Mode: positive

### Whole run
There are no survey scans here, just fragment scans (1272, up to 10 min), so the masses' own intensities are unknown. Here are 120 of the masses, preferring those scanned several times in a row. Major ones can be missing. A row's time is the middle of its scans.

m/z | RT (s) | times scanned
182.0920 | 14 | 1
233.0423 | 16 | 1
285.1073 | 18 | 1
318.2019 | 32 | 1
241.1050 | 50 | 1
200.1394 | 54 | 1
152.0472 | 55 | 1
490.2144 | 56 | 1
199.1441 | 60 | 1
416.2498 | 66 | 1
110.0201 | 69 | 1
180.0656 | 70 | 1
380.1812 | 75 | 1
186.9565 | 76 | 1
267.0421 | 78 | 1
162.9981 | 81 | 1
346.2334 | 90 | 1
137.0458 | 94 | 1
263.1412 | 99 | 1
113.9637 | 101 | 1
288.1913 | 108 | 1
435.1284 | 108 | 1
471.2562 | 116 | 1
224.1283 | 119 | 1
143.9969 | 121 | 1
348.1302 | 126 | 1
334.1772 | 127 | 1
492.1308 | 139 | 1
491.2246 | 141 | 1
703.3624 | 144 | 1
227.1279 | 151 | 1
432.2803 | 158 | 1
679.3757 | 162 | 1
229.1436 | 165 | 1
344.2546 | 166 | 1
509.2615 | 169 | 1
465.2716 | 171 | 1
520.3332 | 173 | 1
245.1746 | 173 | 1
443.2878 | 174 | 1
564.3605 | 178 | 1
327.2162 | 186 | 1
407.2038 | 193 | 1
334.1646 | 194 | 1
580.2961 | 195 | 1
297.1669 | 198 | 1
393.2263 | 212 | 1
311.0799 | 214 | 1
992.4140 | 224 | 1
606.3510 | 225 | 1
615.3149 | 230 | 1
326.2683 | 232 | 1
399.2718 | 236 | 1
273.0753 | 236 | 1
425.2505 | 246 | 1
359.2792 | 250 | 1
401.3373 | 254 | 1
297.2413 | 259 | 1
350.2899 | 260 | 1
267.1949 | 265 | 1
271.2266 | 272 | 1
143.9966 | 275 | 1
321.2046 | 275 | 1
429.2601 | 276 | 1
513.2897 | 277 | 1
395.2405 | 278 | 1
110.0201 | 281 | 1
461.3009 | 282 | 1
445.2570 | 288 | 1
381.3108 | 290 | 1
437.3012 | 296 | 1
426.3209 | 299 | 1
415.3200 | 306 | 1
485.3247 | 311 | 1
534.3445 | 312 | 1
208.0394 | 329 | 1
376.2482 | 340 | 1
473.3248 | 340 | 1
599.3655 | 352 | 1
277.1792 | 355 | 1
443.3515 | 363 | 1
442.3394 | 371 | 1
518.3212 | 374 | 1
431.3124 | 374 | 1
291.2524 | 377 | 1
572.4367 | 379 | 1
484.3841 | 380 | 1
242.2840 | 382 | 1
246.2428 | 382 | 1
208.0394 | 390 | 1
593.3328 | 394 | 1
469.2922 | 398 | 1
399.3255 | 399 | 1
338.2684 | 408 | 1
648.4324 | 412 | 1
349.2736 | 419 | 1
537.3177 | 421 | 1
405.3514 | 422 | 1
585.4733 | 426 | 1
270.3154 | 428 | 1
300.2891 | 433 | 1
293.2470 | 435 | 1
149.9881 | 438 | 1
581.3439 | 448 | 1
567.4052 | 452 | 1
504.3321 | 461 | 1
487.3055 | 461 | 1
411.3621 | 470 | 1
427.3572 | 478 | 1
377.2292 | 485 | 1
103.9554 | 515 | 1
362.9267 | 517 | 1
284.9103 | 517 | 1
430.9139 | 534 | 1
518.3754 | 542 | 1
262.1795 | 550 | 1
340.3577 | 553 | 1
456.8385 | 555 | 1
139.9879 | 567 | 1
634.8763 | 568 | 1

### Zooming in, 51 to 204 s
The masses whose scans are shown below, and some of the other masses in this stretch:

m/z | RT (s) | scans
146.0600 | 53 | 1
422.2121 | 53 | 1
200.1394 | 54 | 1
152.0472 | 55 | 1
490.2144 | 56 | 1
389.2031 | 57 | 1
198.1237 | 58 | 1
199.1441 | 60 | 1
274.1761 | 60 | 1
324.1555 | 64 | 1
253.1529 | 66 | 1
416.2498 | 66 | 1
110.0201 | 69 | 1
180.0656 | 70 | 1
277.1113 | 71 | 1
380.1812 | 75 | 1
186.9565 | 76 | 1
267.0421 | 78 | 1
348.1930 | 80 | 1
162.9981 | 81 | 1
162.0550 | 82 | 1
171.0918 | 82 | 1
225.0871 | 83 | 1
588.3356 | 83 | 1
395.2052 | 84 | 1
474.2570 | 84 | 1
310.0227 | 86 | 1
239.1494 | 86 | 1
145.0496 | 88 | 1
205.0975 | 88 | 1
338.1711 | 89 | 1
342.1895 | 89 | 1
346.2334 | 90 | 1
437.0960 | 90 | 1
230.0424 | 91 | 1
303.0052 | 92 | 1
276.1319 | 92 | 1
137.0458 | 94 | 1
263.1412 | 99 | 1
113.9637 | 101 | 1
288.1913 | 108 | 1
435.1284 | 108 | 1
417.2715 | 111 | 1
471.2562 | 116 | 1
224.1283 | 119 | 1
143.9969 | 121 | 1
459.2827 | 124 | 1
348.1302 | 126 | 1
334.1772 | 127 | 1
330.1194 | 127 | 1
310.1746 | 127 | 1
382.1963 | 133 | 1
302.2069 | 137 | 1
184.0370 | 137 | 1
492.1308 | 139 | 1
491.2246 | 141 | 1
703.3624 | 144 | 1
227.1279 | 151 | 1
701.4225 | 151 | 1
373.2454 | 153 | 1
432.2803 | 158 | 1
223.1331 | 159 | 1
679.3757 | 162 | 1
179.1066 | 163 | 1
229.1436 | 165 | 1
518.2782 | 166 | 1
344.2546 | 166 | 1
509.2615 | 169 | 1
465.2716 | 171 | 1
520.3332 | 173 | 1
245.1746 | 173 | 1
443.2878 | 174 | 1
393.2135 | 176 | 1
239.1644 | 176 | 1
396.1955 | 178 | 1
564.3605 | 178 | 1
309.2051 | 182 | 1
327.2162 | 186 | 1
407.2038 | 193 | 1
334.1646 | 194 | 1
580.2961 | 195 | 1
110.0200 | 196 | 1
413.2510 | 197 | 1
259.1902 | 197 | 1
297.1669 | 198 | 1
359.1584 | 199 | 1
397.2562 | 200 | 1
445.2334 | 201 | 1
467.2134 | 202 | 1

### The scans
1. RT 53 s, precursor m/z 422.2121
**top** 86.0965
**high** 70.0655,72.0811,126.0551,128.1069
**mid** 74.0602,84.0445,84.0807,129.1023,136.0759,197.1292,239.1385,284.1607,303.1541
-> Small ions: 136.0759 C8H10NO+, 126.0551 C6H8NO2+, 86.0965 C5H12N+, 84.0807 C5H10N+, 84.0445 C4H6NO+, 74.0602 C3H8NO+, 72.0811 C4H10N+, 70.0655 C4H8N+. Possible markers: 136.0759 (tyrosine immonium), 86.0965 (leucine or isoleucine immonium), 84.0807 (lysine or pipecolate immonium). Ranked ion formulas (unconfirmed): C17H32N3O9+ 0.10. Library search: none.

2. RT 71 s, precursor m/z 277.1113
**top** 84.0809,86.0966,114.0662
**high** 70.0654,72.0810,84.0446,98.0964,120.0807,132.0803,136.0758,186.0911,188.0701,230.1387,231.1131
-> Ranked ion formulas (unconfirmed): C13H17N4OS+ 0.57. The first would be C13H16N4OS as [M+H]+. Under C13H17N4OS+: peaks explained: 186.0911 C12H12NO+, 136.0758 C8H10NO+, 132.0803 C9H10N+, 120.0807 C8H10N+, 114.0662 C4H8N3O+, 98.0964 C6H12N+, 86.0966 C5H12N+, 84.0809 C5H10N+, 84.0446 C4H6NO+, 72.0810 C4H10N+, 70.0654 C4H8N+. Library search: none.

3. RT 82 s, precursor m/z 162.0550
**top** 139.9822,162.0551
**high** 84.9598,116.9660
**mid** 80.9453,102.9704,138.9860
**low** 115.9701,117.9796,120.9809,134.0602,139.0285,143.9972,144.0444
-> Probably not a sample metabolite as such: magnesium adduct ion, MgC3H12N3OS+. Estimated probability 0.56.

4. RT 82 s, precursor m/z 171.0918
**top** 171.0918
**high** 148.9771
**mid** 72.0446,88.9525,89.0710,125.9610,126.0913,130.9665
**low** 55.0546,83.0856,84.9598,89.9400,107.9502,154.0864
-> Small ions: 83.0856 C6H11+. No confident formula. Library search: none.

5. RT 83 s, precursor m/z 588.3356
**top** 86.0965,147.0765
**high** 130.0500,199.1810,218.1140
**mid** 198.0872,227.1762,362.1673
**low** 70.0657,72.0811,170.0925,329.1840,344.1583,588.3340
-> Likely formula C25H45N7O9 ([M+H]+, ion C25H46N7O9+). Estimated probability 0.90.
Peak assignments:
- 70.0657: C4H8N+
- 72.0811: C4H10N+
- 86.0965: C5H12N+
- 130.0500: C5H8NO3+
- 147.0765: C5H11N2O3+
- 170.0925: C7H12N3O2+
- 198.0872: C8H12N3O3+
- 199.1810: C11H23N2O+
- 227.1762: C12H23N2O2+
- 362.1673: C13H24N5O7+
- 588.3340: C25H46N7O9+ precursor

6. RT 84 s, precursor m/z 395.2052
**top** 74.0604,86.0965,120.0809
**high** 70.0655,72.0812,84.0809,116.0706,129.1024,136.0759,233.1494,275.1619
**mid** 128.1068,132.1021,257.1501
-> Small ions: 136.0759 C8H10NO+, 132.1021 C6H14NO2+, 129.1024 C6H13N2O+, 120.0809 C8H10N+, 116.0706 C5H10NO2+, 86.0965 C5H12N+, 84.0809 C5H10N+, 74.0604 C3H8NO+, 72.0812 C4H10N+, 70.0655 C4H8N+. Possible markers: 136.0759 (tyrosine immonium), 120.0809 (phenylalanine immonium), 86.0965 (leucine or isoleucine immonium). No confident formula. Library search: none.

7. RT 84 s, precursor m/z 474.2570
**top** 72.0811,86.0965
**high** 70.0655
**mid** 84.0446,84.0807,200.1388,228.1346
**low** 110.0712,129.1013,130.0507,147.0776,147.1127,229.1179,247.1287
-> Tentative composition C20H36N5O8+. This scan alone may not settle the call. Estimated probability 0.72.
Peak assignments:
- 70.0655: C4H8N+
- 72.0811: C4H10N+
- 84.0446: C4H6NO+
- 84.0807: C5H10N+
- 86.0965: C5H12N+
- 110.0712: C5H8N3+
- 130.0507: C5H8NO3+
- 147.1127: C6H15N2O2+
- 200.1388: C9H18N3O2+
- 228.1346: C10H18N3O3+
- 229.1179: C10H17N2O4+
- 247.1287: C10H19N2O5+

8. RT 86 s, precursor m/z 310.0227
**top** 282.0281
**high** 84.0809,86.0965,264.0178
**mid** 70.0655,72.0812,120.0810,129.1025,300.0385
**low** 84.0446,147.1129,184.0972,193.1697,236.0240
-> Neutral losses: CO to 282.0281, CH2O2 to 264.0178. Small ions: 86.0965 C5H12N+, 84.0809 C5H10N+, 84.0446 C4H6NO+, 72.0812 C4H10N+, 70.0655 C4H8N+. Possible markers: 86.0965 (leucine or isoleucine immonium), 84.0809 (lysine or pipecolate immonium), 70.0655 (proline immonium). No confident formula. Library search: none.

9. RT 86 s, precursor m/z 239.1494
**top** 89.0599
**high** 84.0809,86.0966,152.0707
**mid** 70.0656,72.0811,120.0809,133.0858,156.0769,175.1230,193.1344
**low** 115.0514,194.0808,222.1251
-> Small ions: 152.0707 C8H10NO2+, 120.0809 C8H10N+, 89.0599 C4H9O2+, 86.0966 C5H12N+, 84.0809 C5H10N+, 72.0811 C4H10N+, 70.0656 C4H8N+. Possible markers: 120.0809 (phenylalanine immonium), 89.0599 (polyethylene glycol unit), 86.0966 (leucine or isoleucine immonium). No confident formula. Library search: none.

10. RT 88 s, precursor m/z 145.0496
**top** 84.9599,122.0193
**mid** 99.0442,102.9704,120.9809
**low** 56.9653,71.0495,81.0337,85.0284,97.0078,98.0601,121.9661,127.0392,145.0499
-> Tentative composition C6H9O4+. Some main peaks are unassigned, so the spectrum may be mixed.

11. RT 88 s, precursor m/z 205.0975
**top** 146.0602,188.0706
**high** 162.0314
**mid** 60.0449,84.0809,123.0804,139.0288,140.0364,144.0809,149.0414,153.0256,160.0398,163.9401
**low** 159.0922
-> Tentatively Tryptophan, NC(Cc1c[nH]c2ccccc12)C(=O)O (C11H12N2O2, [M+H]+). Estimated probability 0.51.
Peak assignments:
- 60.0449: C2H6NO+ loss of C9H7NO
- 84.0809: C5H10N+ loss of C6H3NO2
- 123.0804: C8H11O+ loss of C3H2N2O
- 144.0809: C10H10N+ loss of CH3NO2
- 146.0602: C9H8NO+ loss of C2H5NO
- 159.0922: C10H11N2+ loss of CH2O2
- 160.0398: C9H6NO2+ loss of C2H7N
- 188.0706: C11H10NO2+ loss of NH3
Candidates for C11H12N2O2 [M+H]+, with the chance of each:
- Tryptophan, NC(Cc1c[nH]c2ccccc12)C(=O)O: 0.51
- something else: 0.49

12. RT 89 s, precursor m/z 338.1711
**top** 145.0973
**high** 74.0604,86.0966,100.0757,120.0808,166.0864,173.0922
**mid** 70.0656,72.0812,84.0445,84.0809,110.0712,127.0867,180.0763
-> [M+H]+ of C16H23N3O5; a weak lead is Thr-Ala-Phe, CC(NC(=O)C(N)C(C)O)C(=O)NC(Cc1ccccc1)C(=O)O or something close to it. Estimated probability 0.52.
Peak assignments:
- 70.0656: C4H8N+
- 72.0812: C4H10N+
- 74.0604: C3H8NO+
- 84.0445: C4H6NO+
- 84.0809: C5H10N+
- 86.0966: C5H12N+
- 100.0757: C5H10NO+
- 110.0712: C5H8N3+
- 120.0808: C8H10N+
- 127.0867: C6H11N2O+
- 145.0973: C6H13N2O2+ loss of C10H11NO3
- 166.0864: C9H12NO2+ loss of C7H12N2O3
- 173.0922: C7H13N2O3+ loss of C9H11NO2
- 180.0763: C8H10N3O2+ loss of C8H14O3
Candidates for C16H23N3O5 [M+H]+, with the chance of each:
- Thr-Ala-Phe, CC(NC(=O)C(N)C(C)O)C(=O)NC(Cc1ccccc1)C(=O)O: 0.27
- Ala-Thr-Phe, CC(N)C(=O)NC(C(=O)NC(Cc1ccccc1)C(=O)O)C(C)O: 0.05
- something else: 0.68

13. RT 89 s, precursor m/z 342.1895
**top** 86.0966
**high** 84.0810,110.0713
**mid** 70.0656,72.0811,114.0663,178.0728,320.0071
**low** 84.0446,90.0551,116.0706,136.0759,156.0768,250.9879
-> Small ions: 156.0768 C6H10N3O2+, 136.0759 C8H10NO+, 116.0706 C5H10NO2+, 90.0551 C3H8NO2+, 86.0966 C5H12N+, 84.0810 C5H10N+, 84.0446 C4H6NO+, 72.0811 C4H10N+, 70.0656 C4H8N+. Possible markers: 86.0966 (leucine or isoleucine immonium), 84.0810 (lysine or pipecolate immonium), 70.0656 (proline immonium). No confident formula. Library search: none.

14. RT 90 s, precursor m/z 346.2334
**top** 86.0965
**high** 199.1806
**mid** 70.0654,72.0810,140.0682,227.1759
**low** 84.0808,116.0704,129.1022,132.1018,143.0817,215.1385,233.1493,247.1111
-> [M+H]+ of C16H31N3O5; a weak lead is Leu-Leu-Thr, CC(C)CC(N)C(=O)NC(CC(C)C)C(=O)NC(C(=O)O)C(C)O or something close to it. Estimated probability 0.50.
Peak assignments:
- 70.0654: C4H8N+
- 72.0810: C4H10N+
- 84.0808: C5H10N+
- 86.0965: C5H12N+
- 116.0704: C5H10NO2+
- 129.1022: C6H13N2O+
- 199.1806: C11H23N2O+ loss of C5H9NO4
- 215.1385: C10H19N2O3+ loss of C6H13NO2
- 227.1759: C12H23N2O2+ loss of C4H9NO3

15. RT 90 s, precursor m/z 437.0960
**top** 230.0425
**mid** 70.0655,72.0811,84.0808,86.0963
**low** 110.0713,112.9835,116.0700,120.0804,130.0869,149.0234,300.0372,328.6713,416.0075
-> Tentative composition C20H18N2NaO8+. Another ion of the same compound would help confirm this. Estimated probability 0.51.
Peak assignments:
- 70.0655: C4H8N+
- 72.0811: C4H10N+
- 84.0808: C5H10N+
- 149.0234: C8H5O3+
- 230.0425: C10H9NNaO4+

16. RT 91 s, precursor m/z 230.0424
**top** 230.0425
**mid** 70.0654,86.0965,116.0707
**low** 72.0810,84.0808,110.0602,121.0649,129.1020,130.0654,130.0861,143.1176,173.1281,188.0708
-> Tentative composition C10H9NNaO4+. Another ion of the same compound would help confirm this.

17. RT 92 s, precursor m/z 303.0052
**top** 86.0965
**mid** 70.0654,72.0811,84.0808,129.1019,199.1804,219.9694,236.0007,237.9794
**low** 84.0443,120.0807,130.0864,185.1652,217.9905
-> Probably not a sample metabolite as such: iron adduct ion, FeC12H11N2O4+. This scan alone may not settle the call. Estimated probability 0.73.

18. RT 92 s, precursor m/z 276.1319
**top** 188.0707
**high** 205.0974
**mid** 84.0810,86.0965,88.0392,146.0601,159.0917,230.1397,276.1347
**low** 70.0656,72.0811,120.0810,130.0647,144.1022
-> [M+H]+ of C14H17N3O3; probably Alanyl-tryptophan, CC(N)C(=O)NC(Cc1c[nH]c2ccccc12)C(=O)O or a near isomer. Estimated probability 0.70.
Peak assignments:
- 70.0656: C4H8N+
- 72.0811: C4H10N+
- 84.0810: C5H10N+ loss of C9H8N2O3
- 86.0965: C5H12N+ loss of C9H6N2O3
- 88.0392: C3H6NO2+ loss of C11H12N2O
- 120.0810: C8H10N+ loss of C6H8N2O3
- 130.0647: C9H8N+ loss of C5H10N2O3
- 144.1022: C7H14NO2+ loss of C7H4N2O
- 146.0601: C9H8NO+ loss of C5H10N2O2
- 159.0917: C10H11N2+ loss of C4H7NO3
- 188.0707: C11H10NO2+ loss of C3H8N2O
- 205.0974: C11H13N2O2+ loss of C3H5NO
- 276.1347: C14H18N3O3+ precursor

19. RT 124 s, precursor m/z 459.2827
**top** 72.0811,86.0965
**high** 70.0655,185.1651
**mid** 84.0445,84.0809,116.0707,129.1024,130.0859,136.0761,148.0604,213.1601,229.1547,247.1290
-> Likely formula C21H38N4O7 ([M+H]+, ion C21H39N4O7+). This scan alone may not settle the call. Estimated probability 0.82.
Peak assignments:
- 70.0655: C4H8N+
- 72.0811: C4H10N+
- 84.0445: C4H6NO+
- 84.0809: C5H10N+
- 86.0965: C5H12N+
- 116.0707: C5H10NO2+
- 129.1024: C6H13N2O+
- 130.0859: C6H12NO2+
- 136.0761: C8H10NO+
- 148.0604: C5H10NO4+
- 185.1651: C10H21N2O+
- 213.1601: C11H21N2O2+
- 229.1547: C11H21N2O3+
- 247.1290: C10H19N2O5+

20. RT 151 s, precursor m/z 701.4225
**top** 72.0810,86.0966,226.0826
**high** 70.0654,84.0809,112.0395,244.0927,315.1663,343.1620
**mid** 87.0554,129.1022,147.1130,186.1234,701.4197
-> Small ions: 147.1130 C6H15N2O2+, 112.0395 C5H6NO2+, 87.0554 C3H7N2O+, 86.0966 C5H12N+, 84.0809 C5H10N+, 72.0810 C4H10N+, 70.0654 C4H8N+. Possible markers: 86.0966 (leucine or isoleucine immonium), 84.0809 (lysine or pipecolate immonium), 70.0654 (proline immonium). No confident formula. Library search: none.

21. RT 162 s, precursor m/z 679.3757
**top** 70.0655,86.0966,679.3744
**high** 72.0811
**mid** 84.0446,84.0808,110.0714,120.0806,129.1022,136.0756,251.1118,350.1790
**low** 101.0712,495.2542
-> Small ions: 120.0806 C8H10N+, 101.0712 C4H9N2O+, 86.0966 C5H12N+, 84.0808 C5H10N+, 84.0446 C4H6NO+, 72.0811 C4H10N+, 70.0655 C4H8N+. Possible markers: 120.0806 (phenylalanine immonium), 86.0966 (leucine or isoleucine immonium), 84.0808 (lysine or pipecolate immonium). No confident formula. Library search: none.

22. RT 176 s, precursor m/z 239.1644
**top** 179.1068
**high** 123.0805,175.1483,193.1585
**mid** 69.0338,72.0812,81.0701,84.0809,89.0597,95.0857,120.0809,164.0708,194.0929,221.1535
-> Neutral losses: H2O to 221.1535, CH2O2 to 193.1585, CH2O2 + H2O to 175.1483. Small ions: 95.0857 C7H11+, 89.0597 C4H9O2+, 81.0701 C6H9+, 72.0812 C4H10N+, 69.0338 C4H5O+. Possible markers: 89.0597 (polyethylene glycol unit). No confident formula. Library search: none.

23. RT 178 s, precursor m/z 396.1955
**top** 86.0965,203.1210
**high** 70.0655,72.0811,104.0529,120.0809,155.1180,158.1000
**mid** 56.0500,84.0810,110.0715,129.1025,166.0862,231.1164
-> Small ions: 129.1025 C6H13N2O+, 120.0809 C8H10N+, 86.0965 C5H12N+, 84.0810 C5H10N+, 72.0811 C4H10N+, 70.0655 C4H8N+, 56.0500 C3H6N+. Possible markers: 120.0809 (phenylalanine immonium), 86.0965 (leucine or isoleucine immonium), 84.0810 (lysine or pipecolate immonium). Ranked ion formulas (unconfirmed): C19H30N3O4S+ 0.17. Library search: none. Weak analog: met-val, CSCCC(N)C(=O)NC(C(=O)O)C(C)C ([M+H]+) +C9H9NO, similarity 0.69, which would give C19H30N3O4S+.

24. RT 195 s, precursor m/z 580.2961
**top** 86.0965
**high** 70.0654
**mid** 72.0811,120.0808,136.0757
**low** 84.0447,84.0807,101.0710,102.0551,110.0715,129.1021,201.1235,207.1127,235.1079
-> Small ions: 120.0808 C8H10N+, 102.0551 C4H8NO2+, 101.0710 C4H9N2O+, 86.0965 C5H12N+, 84.0807 C5H10N+, 84.0447 C4H6NO+, 72.0811 C4H10N+, 70.0654 C4H8N+. Possible markers: 86.0965 (leucine or isoleucine immonium), 70.0654 (proline immonium). No confident formula. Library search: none.

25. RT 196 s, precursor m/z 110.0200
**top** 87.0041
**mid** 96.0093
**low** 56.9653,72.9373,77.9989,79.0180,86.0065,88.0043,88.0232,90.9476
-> Reads as inorganic or metal-containing ion. Estimated probability 0.92.

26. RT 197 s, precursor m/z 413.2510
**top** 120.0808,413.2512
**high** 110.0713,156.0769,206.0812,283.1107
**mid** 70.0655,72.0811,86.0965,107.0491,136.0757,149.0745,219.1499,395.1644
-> Small ions: 120.0808 C8H10N+, 86.0965 C5H12N+, 72.0811 C4H10N+, 70.0655 C4H8N+. Possible markers: 120.0808 (phenylalanine immonium), 86.0965 (leucine or isoleucine immonium), 70.0655 (proline immonium). No confident formula. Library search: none.

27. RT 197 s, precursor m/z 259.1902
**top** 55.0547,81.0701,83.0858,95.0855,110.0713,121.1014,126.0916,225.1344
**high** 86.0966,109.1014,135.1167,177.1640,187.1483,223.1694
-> Neutral losses: 2 H2O to 223.1694. Small ions: 110.0713 C5H8N3+, 109.1014 C8H13+, 95.0855 C7H11+, 86.0966 C5H12N+, 83.0858 C6H11+, 81.0701 C6H9+, 55.0547 C4H7+. Possible markers: 110.0713 (histidine immonium), 86.0966 (leucine or isoleucine immonium). No confident formula. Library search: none.

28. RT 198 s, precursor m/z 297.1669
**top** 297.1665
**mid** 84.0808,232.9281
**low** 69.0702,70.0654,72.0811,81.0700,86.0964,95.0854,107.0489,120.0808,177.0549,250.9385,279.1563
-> Neutral losses: H2O to 279.1563. Small ions: 120.0808 C8H10N+, 95.0854 C7H11+, 86.0964 C5H12N+, 84.0808 C5H10N+, 81.0700 C6H9+, 72.0811 C4H10N+, 70.0654 C4H8N+, 69.0702 C5H9+. Possible markers: 120.0808 (phenylalanine immonium), 86.0964 (leucine or isoleucine immonium), 84.0808 (lysine or pipecolate immonium). No confident formula. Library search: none.

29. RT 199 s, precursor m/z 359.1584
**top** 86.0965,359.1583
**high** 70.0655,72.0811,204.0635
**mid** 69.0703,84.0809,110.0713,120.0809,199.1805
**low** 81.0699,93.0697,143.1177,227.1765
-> Likely formula C17H24N2O5 ([M+Na]+, ion C17H24N2NaO5+). This scan alone may not settle the call. Estimated probability 0.71.
Peak assignments:
- 69.0703: C5H9+
- 70.0655: C4H8N+
- 72.0811: C4H10N+
- 81.0699: C6H9+
- 84.0809: C5H10N+
- 86.0965: C5H12N+
- 93.0697: C7H9+
- 120.0809: C8H10N+
- 143.1177: C7H15N2O+
- 204.0635: C9H11NNaO3+ loss of C8H13NO2
- 359.1583: C17H24N2NaO5+ precursor

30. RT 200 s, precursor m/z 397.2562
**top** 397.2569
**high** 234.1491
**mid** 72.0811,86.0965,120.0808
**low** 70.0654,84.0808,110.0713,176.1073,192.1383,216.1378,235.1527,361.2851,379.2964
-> Small ions: 120.0808 C8H10N+, 110.0713 C5H8N3+, 86.0965 C5H12N+, 84.0808 C5H10N+, 72.0811 C4H10N+, 70.0654 C4H8N+. Possible markers: 120.0808 (phenylalanine immonium), 86.0965 (leucine or isoleucine immonium), 70.0654 (proline immonium). No confident formula. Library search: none.

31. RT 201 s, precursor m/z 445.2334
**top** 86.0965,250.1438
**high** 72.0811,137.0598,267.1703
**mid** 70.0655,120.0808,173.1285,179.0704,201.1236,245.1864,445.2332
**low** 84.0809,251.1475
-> Tentatively JBIR-94, COc1cc(CCC(=O)NCCCCNC(=O)CCc2ccc(O)c(OC)c2)ccc1O (C24H32N2O6, [M+H]+). Estimated probability 0.62.
Peak assignments:
- 70.0655: C4H8N+
- 72.0811: C4H10N+
- 84.0809: C5H10N+
- 86.0965: C5H12N+
- 120.0808: C8H10N+
- 137.0598: C8H9O2+
- 173.1285: C8H17N2O2+
- 179.0704: C10H11O3+
- 201.1236: C9H17N2O3+
- 245.1864: C12H25N2O3+
- 250.1438: C14H20NO3+ loss of C10H13NO3
- 267.1703: C14H23N2O3+ loss of C10H10O3
- 445.2332: C24H33N2O6+ precursor
Candidates for C24H32N2O6 [M+H]+, with the chance of each:
- JBIR-94, COc1cc(CCC(=O)NCCCCNC(=O)CCc2ccc(O)c(OC)c2)ccc1O: 0.62
- COc1ccc(CCC(=O)NCCCCNC(=O)CCc2ccc(OC)c(O)c2)cc1O (in silico): 0.03
- something else: 0.35

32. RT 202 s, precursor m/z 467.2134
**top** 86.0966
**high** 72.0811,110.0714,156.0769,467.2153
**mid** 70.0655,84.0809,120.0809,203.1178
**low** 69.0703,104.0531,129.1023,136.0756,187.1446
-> Tentatively JBIR-94, COc1cc(CCC(=O)NCCCCNC(=O)CCc2ccc(O)c(OC)c2)ccc1O (C24H32N2O6, [M+Na]+). Another ion of the same compound would help confirm this. Estimated probability 0.54.
Peak assignments:
- 69.0703: C5H9+
- 70.0655: C4H8N+
- 72.0811: C4H10N+
- 84.0809: C5H10N+
- 86.0966: C5H12N+
- 120.0809: C8H10N+
- 129.1023: C6H13N2O+
- 136.0756: C8H10NO+
- 187.1446: C9H19N2O2+
- 203.1178: C12H15N2O+
- 467.2153: C24H32N2NaO6+ precursor

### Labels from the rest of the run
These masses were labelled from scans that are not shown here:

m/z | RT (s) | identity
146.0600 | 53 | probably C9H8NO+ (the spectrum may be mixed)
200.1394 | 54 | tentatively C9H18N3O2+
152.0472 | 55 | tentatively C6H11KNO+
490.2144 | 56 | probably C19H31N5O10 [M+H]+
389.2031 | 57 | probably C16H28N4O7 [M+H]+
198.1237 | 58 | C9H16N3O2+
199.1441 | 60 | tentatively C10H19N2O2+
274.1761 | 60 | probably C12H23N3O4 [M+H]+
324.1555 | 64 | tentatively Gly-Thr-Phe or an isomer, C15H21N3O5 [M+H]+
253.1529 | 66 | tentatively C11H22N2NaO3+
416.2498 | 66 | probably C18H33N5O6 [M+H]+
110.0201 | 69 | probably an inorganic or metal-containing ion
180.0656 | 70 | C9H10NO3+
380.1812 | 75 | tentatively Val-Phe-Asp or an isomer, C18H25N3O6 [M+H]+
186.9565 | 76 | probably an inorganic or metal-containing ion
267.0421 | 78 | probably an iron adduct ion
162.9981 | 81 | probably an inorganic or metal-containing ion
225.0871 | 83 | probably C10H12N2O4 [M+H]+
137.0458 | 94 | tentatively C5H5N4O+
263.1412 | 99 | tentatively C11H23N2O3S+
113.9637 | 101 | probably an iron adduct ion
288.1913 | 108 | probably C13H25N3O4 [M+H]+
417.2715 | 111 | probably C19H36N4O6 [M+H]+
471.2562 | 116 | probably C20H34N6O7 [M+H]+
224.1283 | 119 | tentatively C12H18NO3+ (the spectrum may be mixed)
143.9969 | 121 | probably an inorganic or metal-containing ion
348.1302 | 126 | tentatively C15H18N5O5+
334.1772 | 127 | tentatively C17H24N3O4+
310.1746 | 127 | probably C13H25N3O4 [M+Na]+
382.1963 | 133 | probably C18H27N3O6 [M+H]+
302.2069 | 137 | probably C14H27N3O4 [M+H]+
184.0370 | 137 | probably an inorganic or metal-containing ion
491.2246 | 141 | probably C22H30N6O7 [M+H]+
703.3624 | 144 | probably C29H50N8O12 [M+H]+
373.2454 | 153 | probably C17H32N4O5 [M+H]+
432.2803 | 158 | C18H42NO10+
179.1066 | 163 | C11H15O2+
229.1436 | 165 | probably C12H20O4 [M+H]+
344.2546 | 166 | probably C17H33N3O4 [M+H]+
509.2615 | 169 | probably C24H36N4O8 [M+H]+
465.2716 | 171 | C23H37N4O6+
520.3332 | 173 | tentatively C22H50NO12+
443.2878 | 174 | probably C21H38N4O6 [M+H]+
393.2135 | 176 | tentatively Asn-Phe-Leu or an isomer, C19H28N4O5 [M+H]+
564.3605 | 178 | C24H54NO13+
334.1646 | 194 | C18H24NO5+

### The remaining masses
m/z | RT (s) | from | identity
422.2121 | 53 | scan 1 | not assigned
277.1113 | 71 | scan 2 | not assigned
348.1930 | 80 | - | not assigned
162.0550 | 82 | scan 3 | probably a magnesium adduct ion
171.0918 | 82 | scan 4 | not assigned
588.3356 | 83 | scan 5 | probably C25H45N7O9 [M+H]+
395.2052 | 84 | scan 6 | not assigned
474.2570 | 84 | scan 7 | tentatively C20H36N5O8+
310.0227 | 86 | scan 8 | not assigned
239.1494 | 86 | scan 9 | not assigned
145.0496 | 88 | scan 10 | tentatively C6H9O4+ (the spectrum may be mixed)
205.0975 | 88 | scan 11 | tentatively Tryptophan, C11H12N2O2 [M+H]+
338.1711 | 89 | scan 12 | tentatively Thr-Ala-Phe or an isomer, C16H23N3O5 [M+H]+
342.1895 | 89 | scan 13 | not assigned
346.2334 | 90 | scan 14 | tentatively Leu-Leu-Thr or an isomer, C16H31N3O5 [M+H]+
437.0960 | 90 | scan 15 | tentatively C20H18N2NaO8+
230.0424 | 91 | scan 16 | tentatively C10H9NNaO4+
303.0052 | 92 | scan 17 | probably an iron adduct ion
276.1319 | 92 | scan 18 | likely Alanyl-tryptophan or an isomer, C14H17N3O3 [M+H]+
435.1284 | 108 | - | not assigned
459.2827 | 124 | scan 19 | probably C21H38N4O7 [M+H]+
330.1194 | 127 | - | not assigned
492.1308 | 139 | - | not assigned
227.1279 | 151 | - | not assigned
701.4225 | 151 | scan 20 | not assigned
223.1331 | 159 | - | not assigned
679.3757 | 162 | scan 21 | not assigned
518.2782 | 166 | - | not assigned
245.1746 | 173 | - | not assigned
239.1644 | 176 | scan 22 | not assigned
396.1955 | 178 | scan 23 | not assigned
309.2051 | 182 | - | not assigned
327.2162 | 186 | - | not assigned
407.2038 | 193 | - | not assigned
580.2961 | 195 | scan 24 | not assigned
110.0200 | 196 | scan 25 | probably an inorganic or metal-containing ion
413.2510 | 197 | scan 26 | not assigned
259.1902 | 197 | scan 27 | not assigned
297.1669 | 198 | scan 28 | not assigned
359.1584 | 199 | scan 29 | probably C17H24N2O5 [M+Na]+
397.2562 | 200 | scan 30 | not assigned
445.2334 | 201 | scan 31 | tentatively JBIR-94, C24H32N2O6 [M+H]+
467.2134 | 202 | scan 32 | tentatively JBIR-94, C24H32N2O6 [M+Na]+